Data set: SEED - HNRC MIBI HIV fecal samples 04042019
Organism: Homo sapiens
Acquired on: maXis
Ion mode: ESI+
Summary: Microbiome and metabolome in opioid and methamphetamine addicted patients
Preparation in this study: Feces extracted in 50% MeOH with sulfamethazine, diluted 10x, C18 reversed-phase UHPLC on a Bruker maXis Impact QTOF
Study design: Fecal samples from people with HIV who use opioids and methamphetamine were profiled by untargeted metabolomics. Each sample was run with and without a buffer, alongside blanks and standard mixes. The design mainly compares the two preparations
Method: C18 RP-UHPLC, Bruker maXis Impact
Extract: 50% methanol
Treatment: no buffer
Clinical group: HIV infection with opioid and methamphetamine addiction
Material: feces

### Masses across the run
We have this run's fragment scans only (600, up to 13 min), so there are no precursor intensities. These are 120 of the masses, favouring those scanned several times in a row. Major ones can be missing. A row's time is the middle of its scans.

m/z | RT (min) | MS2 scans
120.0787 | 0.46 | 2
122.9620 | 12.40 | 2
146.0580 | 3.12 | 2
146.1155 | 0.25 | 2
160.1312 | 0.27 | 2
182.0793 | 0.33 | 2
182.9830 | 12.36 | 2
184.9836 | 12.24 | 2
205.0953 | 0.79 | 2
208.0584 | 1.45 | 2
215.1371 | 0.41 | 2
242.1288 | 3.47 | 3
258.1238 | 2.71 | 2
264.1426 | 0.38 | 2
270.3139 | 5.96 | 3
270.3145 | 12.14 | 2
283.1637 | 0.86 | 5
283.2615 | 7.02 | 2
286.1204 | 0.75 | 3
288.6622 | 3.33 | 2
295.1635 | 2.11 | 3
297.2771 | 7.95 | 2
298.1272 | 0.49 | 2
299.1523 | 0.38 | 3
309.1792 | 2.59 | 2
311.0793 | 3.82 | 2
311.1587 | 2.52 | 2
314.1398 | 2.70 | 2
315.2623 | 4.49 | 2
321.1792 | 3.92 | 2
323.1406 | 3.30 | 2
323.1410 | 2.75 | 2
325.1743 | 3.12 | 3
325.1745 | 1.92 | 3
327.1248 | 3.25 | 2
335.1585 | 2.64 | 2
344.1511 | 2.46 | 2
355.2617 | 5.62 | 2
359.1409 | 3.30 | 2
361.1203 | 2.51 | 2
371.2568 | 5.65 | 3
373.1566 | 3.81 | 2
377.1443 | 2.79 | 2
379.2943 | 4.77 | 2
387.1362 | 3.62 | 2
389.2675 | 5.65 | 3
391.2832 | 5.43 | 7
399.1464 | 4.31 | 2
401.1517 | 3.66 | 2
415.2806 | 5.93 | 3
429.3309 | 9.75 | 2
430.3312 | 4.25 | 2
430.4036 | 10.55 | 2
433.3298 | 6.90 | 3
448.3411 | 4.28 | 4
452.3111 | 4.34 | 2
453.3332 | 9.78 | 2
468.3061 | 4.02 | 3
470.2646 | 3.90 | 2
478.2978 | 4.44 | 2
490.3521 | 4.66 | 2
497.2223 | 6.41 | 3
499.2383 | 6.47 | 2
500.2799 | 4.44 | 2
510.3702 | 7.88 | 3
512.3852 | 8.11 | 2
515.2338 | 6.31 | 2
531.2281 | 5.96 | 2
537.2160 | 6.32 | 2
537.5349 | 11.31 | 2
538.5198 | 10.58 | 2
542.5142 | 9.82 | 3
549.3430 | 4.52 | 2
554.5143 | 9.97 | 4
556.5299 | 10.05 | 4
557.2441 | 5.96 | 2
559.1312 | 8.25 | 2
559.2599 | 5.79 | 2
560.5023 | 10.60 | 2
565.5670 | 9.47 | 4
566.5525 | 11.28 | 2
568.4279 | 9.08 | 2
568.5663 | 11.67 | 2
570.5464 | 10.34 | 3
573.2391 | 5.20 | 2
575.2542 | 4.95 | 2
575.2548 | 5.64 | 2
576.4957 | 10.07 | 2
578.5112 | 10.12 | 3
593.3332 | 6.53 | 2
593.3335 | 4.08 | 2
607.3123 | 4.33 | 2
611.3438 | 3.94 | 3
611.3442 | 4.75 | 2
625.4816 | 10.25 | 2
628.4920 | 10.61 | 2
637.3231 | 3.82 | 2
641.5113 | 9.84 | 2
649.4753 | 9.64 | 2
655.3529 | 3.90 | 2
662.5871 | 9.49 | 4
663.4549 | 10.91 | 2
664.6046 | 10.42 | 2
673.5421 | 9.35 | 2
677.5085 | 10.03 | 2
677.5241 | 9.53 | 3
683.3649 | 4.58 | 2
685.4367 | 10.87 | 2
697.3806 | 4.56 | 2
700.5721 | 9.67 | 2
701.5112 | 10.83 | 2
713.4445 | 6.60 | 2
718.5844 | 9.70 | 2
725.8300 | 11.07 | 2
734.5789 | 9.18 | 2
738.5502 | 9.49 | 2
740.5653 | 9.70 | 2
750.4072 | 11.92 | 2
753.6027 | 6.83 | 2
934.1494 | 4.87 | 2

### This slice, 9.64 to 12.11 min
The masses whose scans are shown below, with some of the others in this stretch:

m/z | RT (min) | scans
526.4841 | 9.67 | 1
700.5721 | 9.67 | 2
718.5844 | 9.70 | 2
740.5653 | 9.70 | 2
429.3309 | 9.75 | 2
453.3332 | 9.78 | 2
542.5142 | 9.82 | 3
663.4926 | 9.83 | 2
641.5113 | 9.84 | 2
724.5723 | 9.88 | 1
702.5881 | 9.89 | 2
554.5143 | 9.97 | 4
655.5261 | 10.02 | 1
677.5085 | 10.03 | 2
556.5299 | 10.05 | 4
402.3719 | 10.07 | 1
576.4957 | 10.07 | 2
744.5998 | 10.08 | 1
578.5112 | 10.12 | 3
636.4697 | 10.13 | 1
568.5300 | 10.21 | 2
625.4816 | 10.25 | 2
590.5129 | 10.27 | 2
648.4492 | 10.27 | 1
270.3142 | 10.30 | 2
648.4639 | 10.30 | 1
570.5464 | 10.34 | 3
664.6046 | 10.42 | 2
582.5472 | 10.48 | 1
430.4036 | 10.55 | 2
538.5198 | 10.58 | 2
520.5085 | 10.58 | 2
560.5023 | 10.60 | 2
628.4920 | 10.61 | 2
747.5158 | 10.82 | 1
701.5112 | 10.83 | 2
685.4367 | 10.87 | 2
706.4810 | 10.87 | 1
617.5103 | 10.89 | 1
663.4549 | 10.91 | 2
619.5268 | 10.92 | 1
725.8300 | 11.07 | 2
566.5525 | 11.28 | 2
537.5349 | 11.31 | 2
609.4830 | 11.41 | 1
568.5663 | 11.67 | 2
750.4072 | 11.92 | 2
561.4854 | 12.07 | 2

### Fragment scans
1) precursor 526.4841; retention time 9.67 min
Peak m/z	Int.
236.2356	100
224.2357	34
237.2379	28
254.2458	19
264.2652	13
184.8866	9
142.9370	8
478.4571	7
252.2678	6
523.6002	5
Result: Ion formula C32H64NO4+; adduct and structure open. A better scan would help confirm this. Estimated probability 0.92.
Assigned peaks: 478.4571 = C31H60NO2+ | 264.2652 = C18H34N+ | 254.2458 = C16H32NO+ | 252.2678 = C17H34N+ | 236.2356 = C16H30N+ | 224.2357 = C15H30N+

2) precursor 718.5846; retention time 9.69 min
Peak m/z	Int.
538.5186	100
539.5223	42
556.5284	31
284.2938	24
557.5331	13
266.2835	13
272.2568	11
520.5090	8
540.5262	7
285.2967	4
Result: Likely the lipid HexCer 34:0;O3 (C40H79NO9, [M+H]+). Estimated probability 0.79.
Assigned peaks: 556.5284 = C34H70NO4+ | 538.5186 = C34H68NO3+ | 520.5090 = C34H66NO2+ | 284.2938 = C18H38NO+ | 272.2568 = C16H34NO2+ | 266.2835 = C18H36N+

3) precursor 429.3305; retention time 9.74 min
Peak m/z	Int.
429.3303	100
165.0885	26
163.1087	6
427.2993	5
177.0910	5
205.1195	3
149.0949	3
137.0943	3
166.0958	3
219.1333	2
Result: Candidate ion formulas, none certain: C23H45N2O5+ 0.38; C28H45O3+ 0.15.

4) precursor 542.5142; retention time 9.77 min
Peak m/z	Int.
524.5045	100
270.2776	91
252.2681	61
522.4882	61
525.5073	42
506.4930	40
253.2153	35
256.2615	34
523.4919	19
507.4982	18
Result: Ion formula C33H68NO4+; adduct and structure open. Estimated probability 1.00. Class: Sphingolipids.
Assigned peaks: 506.4930 = C33H64NO2+ | 270.2776 = C17H36NO+ | 256.2615 = C16H34NO+ | 253.2153 = C16H29O2+ | 252.2681 = C17H34N+

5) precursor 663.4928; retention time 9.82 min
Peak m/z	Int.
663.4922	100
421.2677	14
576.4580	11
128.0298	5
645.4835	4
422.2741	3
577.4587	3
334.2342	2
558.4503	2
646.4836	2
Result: C36H68N2NaO7+; most likely C36H68N2O7 as [M+Na]+. No structure assigned. A better scan would help confirm this. Estimated probability 0.80.
Ranked candidates for C36H68N2O7 [M+Na]+: CC(C)CCCCCCCCCCCC(=O)OC(CCCCCCCCCCC(C)C)CC(=O)NCC(=O)NC(CO)C(=O)O, p=23% | NAGlySer 15:0/16:0, CCCCCCCCCCCCCCC(=O)OC(CCCCCCCC)CCCCCCC(=O)NCC(=O)NC(CO)C(=O)O, p=10% | Topostin D (D640), CCCCCCCCCCCCCC(CC(=O)NCC(=O)NC(CO)C(=O)O)OC(=O)CCCCCCCCCCCC(C)C, p=8% | not listed, p=59%
Assigned peaks: 663.4922 = C36H68N2NaO7+ (precursor) | 558.4503 = C35H60NO4+ | 421.2677 = C21H38N2NaO5+ | 128.0298 = C3H7NNaO3+

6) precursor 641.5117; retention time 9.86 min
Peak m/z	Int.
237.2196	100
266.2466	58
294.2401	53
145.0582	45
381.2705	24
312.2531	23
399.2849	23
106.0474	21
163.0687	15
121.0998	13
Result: Elutes with scan 5, and the two masses fit one molecule, C36H68N2O7, as [M+Na]+ there and [M+H]+ here. The ion is then C36H69N2O7+.
Ranked candidates for C36H68N2O7 [M+H]+: CC(C)CCCCCCCCCCCC(=O)OC(CCCCCCCCCCC(C)C)CC(=O)NCC(=O)NC(CO)C(=O)O, p=6% | Topostin D (D640), CCCCCCCCCCCCCC(CC(=O)NCC(=O)NC(CO)C(=O)O)OC(=O)CCCCCCCCCCCC(C)C, p=6% | NAGlySer 15:0/16:0, CCCCCCCCCCCCCCC(=O)OC(CCCCCCCC)CCCCCCC(=O)NCC(=O)NC(CO)C(=O)O, p=3% | not listed, p=85%
Assigned peaks: 399.2849 = C21H39N2O5+ | 381.2705 = C21H37N2O4+ | 294.2401 = C18H32NO2+ | 266.2466 = C17H32NO+ | 237.2196 = C16H29O+ | 163.0687 = C5H11N2O4+ | 145.0582 = C5H9N2O3+ | 121.0998 = C9H13+ | 106.0474 = C3H8NO3+

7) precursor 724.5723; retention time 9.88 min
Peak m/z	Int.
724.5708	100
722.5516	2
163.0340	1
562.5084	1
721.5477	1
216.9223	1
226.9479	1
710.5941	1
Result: Ion formula C40H79NNaO8+; adduct and structure open. This ion alone may not settle the call.

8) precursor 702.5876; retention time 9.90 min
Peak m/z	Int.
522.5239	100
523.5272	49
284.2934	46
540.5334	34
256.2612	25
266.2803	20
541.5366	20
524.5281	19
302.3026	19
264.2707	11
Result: A weak lead: HexCer 34:0;O2, C40H79NO8, [M+H]+. Estimated probability 0.63.
Assigned peaks: 540.5334 = C34H70NO3+ | 522.5239 = C34H68NO2+ | 302.3026 = C18H40NO2+ | 284.2934 = C18H38NO+ | 266.2803 = C18H36N+ | 256.2612 = C16H34NO+

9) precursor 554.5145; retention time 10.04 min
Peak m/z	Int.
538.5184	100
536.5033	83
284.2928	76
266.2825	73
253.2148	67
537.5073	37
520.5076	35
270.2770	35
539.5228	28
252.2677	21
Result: Ion formula C34H68NO4+; adduct and structure open. Estimated probability 1.00. Class: Sphingolipids.
Assigned peaks: 536.5033 = C34H66NO3+ | 284.2928 = C18H38NO+ | 270.2770 = C17H36NO+ | 266.2825 = C18H36N+ | 253.2148 = C16H29O2+ | 252.2677 = C17H34N+

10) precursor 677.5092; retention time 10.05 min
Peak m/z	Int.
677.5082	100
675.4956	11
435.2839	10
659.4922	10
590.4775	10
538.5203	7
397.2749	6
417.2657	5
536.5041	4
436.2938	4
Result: C37H70N2NaO7+; most likely C37H70N2O7 as [M+Na]+. No structure assigned. Estimated probability 0.91. Class: Carboxylic acids and derivatives.
Ranked candidates for C37H70N2O7 [M+Na]+: CC(C)CCCCCCCCCCCC(=O)OC(CCCCCCCCCCCC(C)C)CC(=O)NCC(=O)NC(CO)C(=O)O, p=48% | NAGlySer 15:0/17:0, CCCCCCCCCCCCCCC(=O)OC(CCCCCCCC)CCCCCCCC(=O)NCC(=O)NC(CO)C(=O)O, p=11% | CCCC(C)CCCCCCCCCC(CC(=O)NCC(=O)NC(CO)C(=O)O)OC(=O)CCCCCCCCCCCC(C)C, p=6% | not listed, p=35%
Assigned peaks: 677.5082 = C37H70N2NaO7+ (precursor) | 659.4922 = C37H68N2NaO6+ | 590.4775 = C36H64NO5+ | 536.5041 = C34H66NO3+ | 417.2657 = C22H38N2NaO4+

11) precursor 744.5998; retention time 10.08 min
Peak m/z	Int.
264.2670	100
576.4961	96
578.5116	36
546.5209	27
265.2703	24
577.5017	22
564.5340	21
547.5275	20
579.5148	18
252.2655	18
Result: A weak lead: HexCer 36:1;O3, C42H81NO9, [M+H]+. Estimated probability 0.56.
Assigned peaks: 578.5116 = C36H68NO4+ | 564.5340 = C36H70NO3+ | 546.5209 = C36H68NO2+ | 264.2670 = C18H34N+ | 252.2655 = C17H34N+

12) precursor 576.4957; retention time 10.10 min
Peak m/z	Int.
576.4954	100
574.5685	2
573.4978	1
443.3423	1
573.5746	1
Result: Ion formula C34H67NNaO4+; adduct and structure open. This ion alone may not settle the call.

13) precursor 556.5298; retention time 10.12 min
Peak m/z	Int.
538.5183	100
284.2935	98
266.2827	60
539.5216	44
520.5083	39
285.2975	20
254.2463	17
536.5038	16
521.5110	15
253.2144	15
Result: Likely the lipid Cer 34:0;O3 (C34H69NO4, [M+H]+). Estimated probability 0.86.
Assigned peaks: 538.5183 = C34H68NO3+ | 520.5083 = C34H66NO2+ | 284.2935 = C18H38NO+ | 266.2827 = C18H36N+ | 254.2463 = C16H32NO+ | 253.2144 = C16H29O2+

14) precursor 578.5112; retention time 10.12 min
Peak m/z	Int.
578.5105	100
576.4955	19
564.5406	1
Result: Appears at about the same time as scan 13, and together they fit one molecule, C34H69NO4, as [M+H]+ there and [M+Na]+ here. The ion is then C34H69NNaO4+.

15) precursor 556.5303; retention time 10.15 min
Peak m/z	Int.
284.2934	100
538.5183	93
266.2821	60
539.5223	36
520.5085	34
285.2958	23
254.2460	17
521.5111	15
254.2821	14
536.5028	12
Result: Likely the lipid Cer 34:0;O3 (C34H69NO4, [M+H]+). Estimated probability 0.86.
Assigned peaks: 538.5183 = C34H68NO3+ | 520.5085 = C34H66NO2+ | 284.2934 = C18H38NO+ | 266.2821 = C18H36N+ | 254.2821 = C17H36N+ | 254.2460 = C16H32NO+

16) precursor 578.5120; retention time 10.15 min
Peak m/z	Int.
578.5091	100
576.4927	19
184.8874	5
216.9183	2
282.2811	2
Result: Appears at about the same time as scan 13, and the two masses fit one molecule, C34H69NO4, as [M+H]+ there and [M+Na]+ here. So this ion is probably C34H69NNaO4+.

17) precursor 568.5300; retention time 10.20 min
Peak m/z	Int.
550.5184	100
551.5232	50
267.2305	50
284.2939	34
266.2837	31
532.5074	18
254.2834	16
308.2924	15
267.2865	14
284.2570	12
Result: C35H70NO4+; most likely C35H69NO4 as [M+H]+. No structure assigned. Estimated probability 0.90. Class: Sphingolipids.
Assigned peaks: 550.5184 = C35H68NO3+ | 532.5074 = C35H66NO2+ | 308.2924 = C20H38NO+ | 284.2939 = C18H38NO+ | 284.2570 = C17H34NO2+ | 267.2305 = C17H31O2+ | 266.2837 = C18H36N+ | 254.2834 = C17H36N+

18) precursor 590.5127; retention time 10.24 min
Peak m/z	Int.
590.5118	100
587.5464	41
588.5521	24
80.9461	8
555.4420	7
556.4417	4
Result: Appears at about the same time as scan 17, and together they fit one molecule, C35H69NO4, as [M+H]+ there and [M+Na]+ here. So this ion is probably C35H69NNaO4+.

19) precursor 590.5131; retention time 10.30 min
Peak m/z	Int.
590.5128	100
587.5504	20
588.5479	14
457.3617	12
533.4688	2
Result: Appears at about the same time as scan 17, and together they fit one molecule, C35H69NO4, as [M+H]+ there and [M+Na]+ here. That would make the ion C35H69NNaO4+.

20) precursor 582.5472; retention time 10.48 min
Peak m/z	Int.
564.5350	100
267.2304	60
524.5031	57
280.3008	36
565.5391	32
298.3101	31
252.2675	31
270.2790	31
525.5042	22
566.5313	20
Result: C36H72NO4+; most likely C36H71NO4 as [M+H]+. No structure assigned. Estimated probability 0.81. Class: Sphingolipids.
Assigned peaks: 564.5350 = C36H70NO3+ | 524.5031 = C33H66NO3+ | 298.3101 = C19H40NO+ | 270.2790 = C17H36NO+ | 267.2304 = C17H31O2+ | 252.2675 = C17H34N+

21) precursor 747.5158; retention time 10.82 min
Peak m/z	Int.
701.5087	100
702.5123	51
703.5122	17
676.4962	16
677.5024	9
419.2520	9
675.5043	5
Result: Precursor loses CH2O2 to 701.5087. Candidate ion formulas, none certain: C40H76O10P+ 0.18.

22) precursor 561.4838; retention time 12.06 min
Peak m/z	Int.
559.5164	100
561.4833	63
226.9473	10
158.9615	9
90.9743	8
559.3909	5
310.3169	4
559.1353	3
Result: Tentative composition C36H65O4+. The call may need more than this one scan. Some main peaks are unassigned, so the spectrum may be mixed.

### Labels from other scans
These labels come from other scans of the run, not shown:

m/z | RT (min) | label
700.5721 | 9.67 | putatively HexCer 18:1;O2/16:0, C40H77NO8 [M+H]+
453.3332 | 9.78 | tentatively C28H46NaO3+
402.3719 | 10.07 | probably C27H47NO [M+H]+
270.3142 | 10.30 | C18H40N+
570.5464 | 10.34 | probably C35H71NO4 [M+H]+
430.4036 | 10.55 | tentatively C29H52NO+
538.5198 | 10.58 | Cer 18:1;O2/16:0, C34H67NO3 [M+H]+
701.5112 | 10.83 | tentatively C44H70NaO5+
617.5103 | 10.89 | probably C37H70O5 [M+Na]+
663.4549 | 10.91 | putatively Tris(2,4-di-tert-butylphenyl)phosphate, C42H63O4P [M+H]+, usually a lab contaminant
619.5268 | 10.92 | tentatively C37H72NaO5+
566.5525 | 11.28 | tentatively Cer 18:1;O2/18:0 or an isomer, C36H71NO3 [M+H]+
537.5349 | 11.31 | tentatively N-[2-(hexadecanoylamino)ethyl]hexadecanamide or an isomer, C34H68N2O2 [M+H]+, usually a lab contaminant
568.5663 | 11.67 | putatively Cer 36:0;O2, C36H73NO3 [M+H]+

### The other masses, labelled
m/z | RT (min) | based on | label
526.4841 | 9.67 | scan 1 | probably C32H64NO4+
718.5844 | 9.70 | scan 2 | likely HexCer 34:0;O3, C40H79NO9 [M+H]+
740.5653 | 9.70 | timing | probably [M+Na]+ of the molecule that gives 718.5844 (likely HexCer 34:0;O3)
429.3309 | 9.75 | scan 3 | unlabelled
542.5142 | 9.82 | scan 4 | C33H68NO4+
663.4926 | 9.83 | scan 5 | probably C36H68N2O7 [M+Na]+
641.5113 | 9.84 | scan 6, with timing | probably [M+H]+ of the molecule that gives 663.4926 (C36H68N2O7)
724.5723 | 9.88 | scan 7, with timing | probably [M+Na]+ of the molecule that gives 702.5881 (tentatively HexCer 34:0;O2)
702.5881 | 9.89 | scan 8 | tentatively HexCer 34:0;O2, C40H79NO8 [M+H]+
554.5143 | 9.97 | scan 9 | C34H68NO4+
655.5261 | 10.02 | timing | probably [M+H]+ of the molecule that gives 677.5085 (C37H70N2O7)
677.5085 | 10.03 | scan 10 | probably C37H70N2O7 [M+Na]+
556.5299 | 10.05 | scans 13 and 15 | likely Cer 34:0;O3, C34H69NO4 [M+H]+
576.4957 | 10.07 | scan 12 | probably C34H67NNaO4+
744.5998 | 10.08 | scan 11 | tentatively HexCer 36:1;O3, C42H81NO9 [M+H]+
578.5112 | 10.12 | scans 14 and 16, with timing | probably [M+Na]+ of the molecule that gives 556.5299 (likely Cer 34:0;O3)
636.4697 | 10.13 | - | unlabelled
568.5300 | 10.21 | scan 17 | probably C35H69NO4 [M+H]+
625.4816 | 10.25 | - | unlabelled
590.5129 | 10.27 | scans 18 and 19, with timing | probably [M+Na]+ of the molecule that gives 568.5300 (C35H69NO4)
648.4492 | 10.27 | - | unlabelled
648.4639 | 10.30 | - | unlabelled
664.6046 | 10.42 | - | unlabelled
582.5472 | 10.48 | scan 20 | probably C36H71NO4 [M+H]+
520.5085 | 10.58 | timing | probably [M+H-H2O]+ of the molecule that gives 538.5198 (Cer 18:1;O2/16:0)
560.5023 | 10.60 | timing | probably [M+Na]+ of the molecule that gives 538.5198 (Cer 18:1;O2/16:0)
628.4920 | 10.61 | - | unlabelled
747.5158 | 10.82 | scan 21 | unlabelled
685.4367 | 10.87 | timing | probably [M+Na]+ of the molecule that gives 663.4549 (putatively Tris(2,4-di-tert-butylphenyl)phosphate), usually a lab contaminant
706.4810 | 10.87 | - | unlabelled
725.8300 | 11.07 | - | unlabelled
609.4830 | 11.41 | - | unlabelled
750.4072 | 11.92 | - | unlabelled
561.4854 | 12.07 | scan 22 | tentatively C36H65O4+ (the spectrum may be mixed)

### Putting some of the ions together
- At 9.70 min, 2 masses probably come from one molecule, likely HexCer 34:0;O3 (C40H79NO9): 718.5844 [M+H]+ and 740.5653 [M+Na]+.
- At 9.83 min, 2 masses probably come from one molecule, C36H68N2O7: 663.4926 [M+Na]+ and 641.5113 [M+H]+.
- At 9.89 min, 2 masses probably come from one molecule, tentatively HexCer 34:0;O2 (C40H79NO8): 702.5881 [M+H]+ and 724.5723 [M+Na]+.
- At 10.03 min, 2 masses probably come from one molecule, C37H70N2O7: 677.5085 [M+Na]+ and 655.5261 [M+H]+.
- At 10.05 min, 2 masses probably come from one molecule, likely Cer 34:0;O3 (C34H69NO4): 556.5299 [M+H]+ and 578.5112 [M+Na]+.
- At 10.21 min, 2 masses probably come from one molecule, C35H69NO4: 568.5300 [M+H]+ and 590.5129 [M+Na]+.
- At 10.58 min, 3 masses probably come from one molecule, Cer 18:1;O2/16:0 (C34H67NO3): 538.5198 [M+H]+, 560.5023 [M+Na]+ and 520.5085 [M+H-H2O]+.
- At 10.91 min, 2 masses probably come from one molecule, putatively Tris(2,4-di-tert-butylphenyl)phosphate (C42H63O4P), usually a lab contaminant: 663.4549 [M+H]+ and 685.4367 [M+Na]+.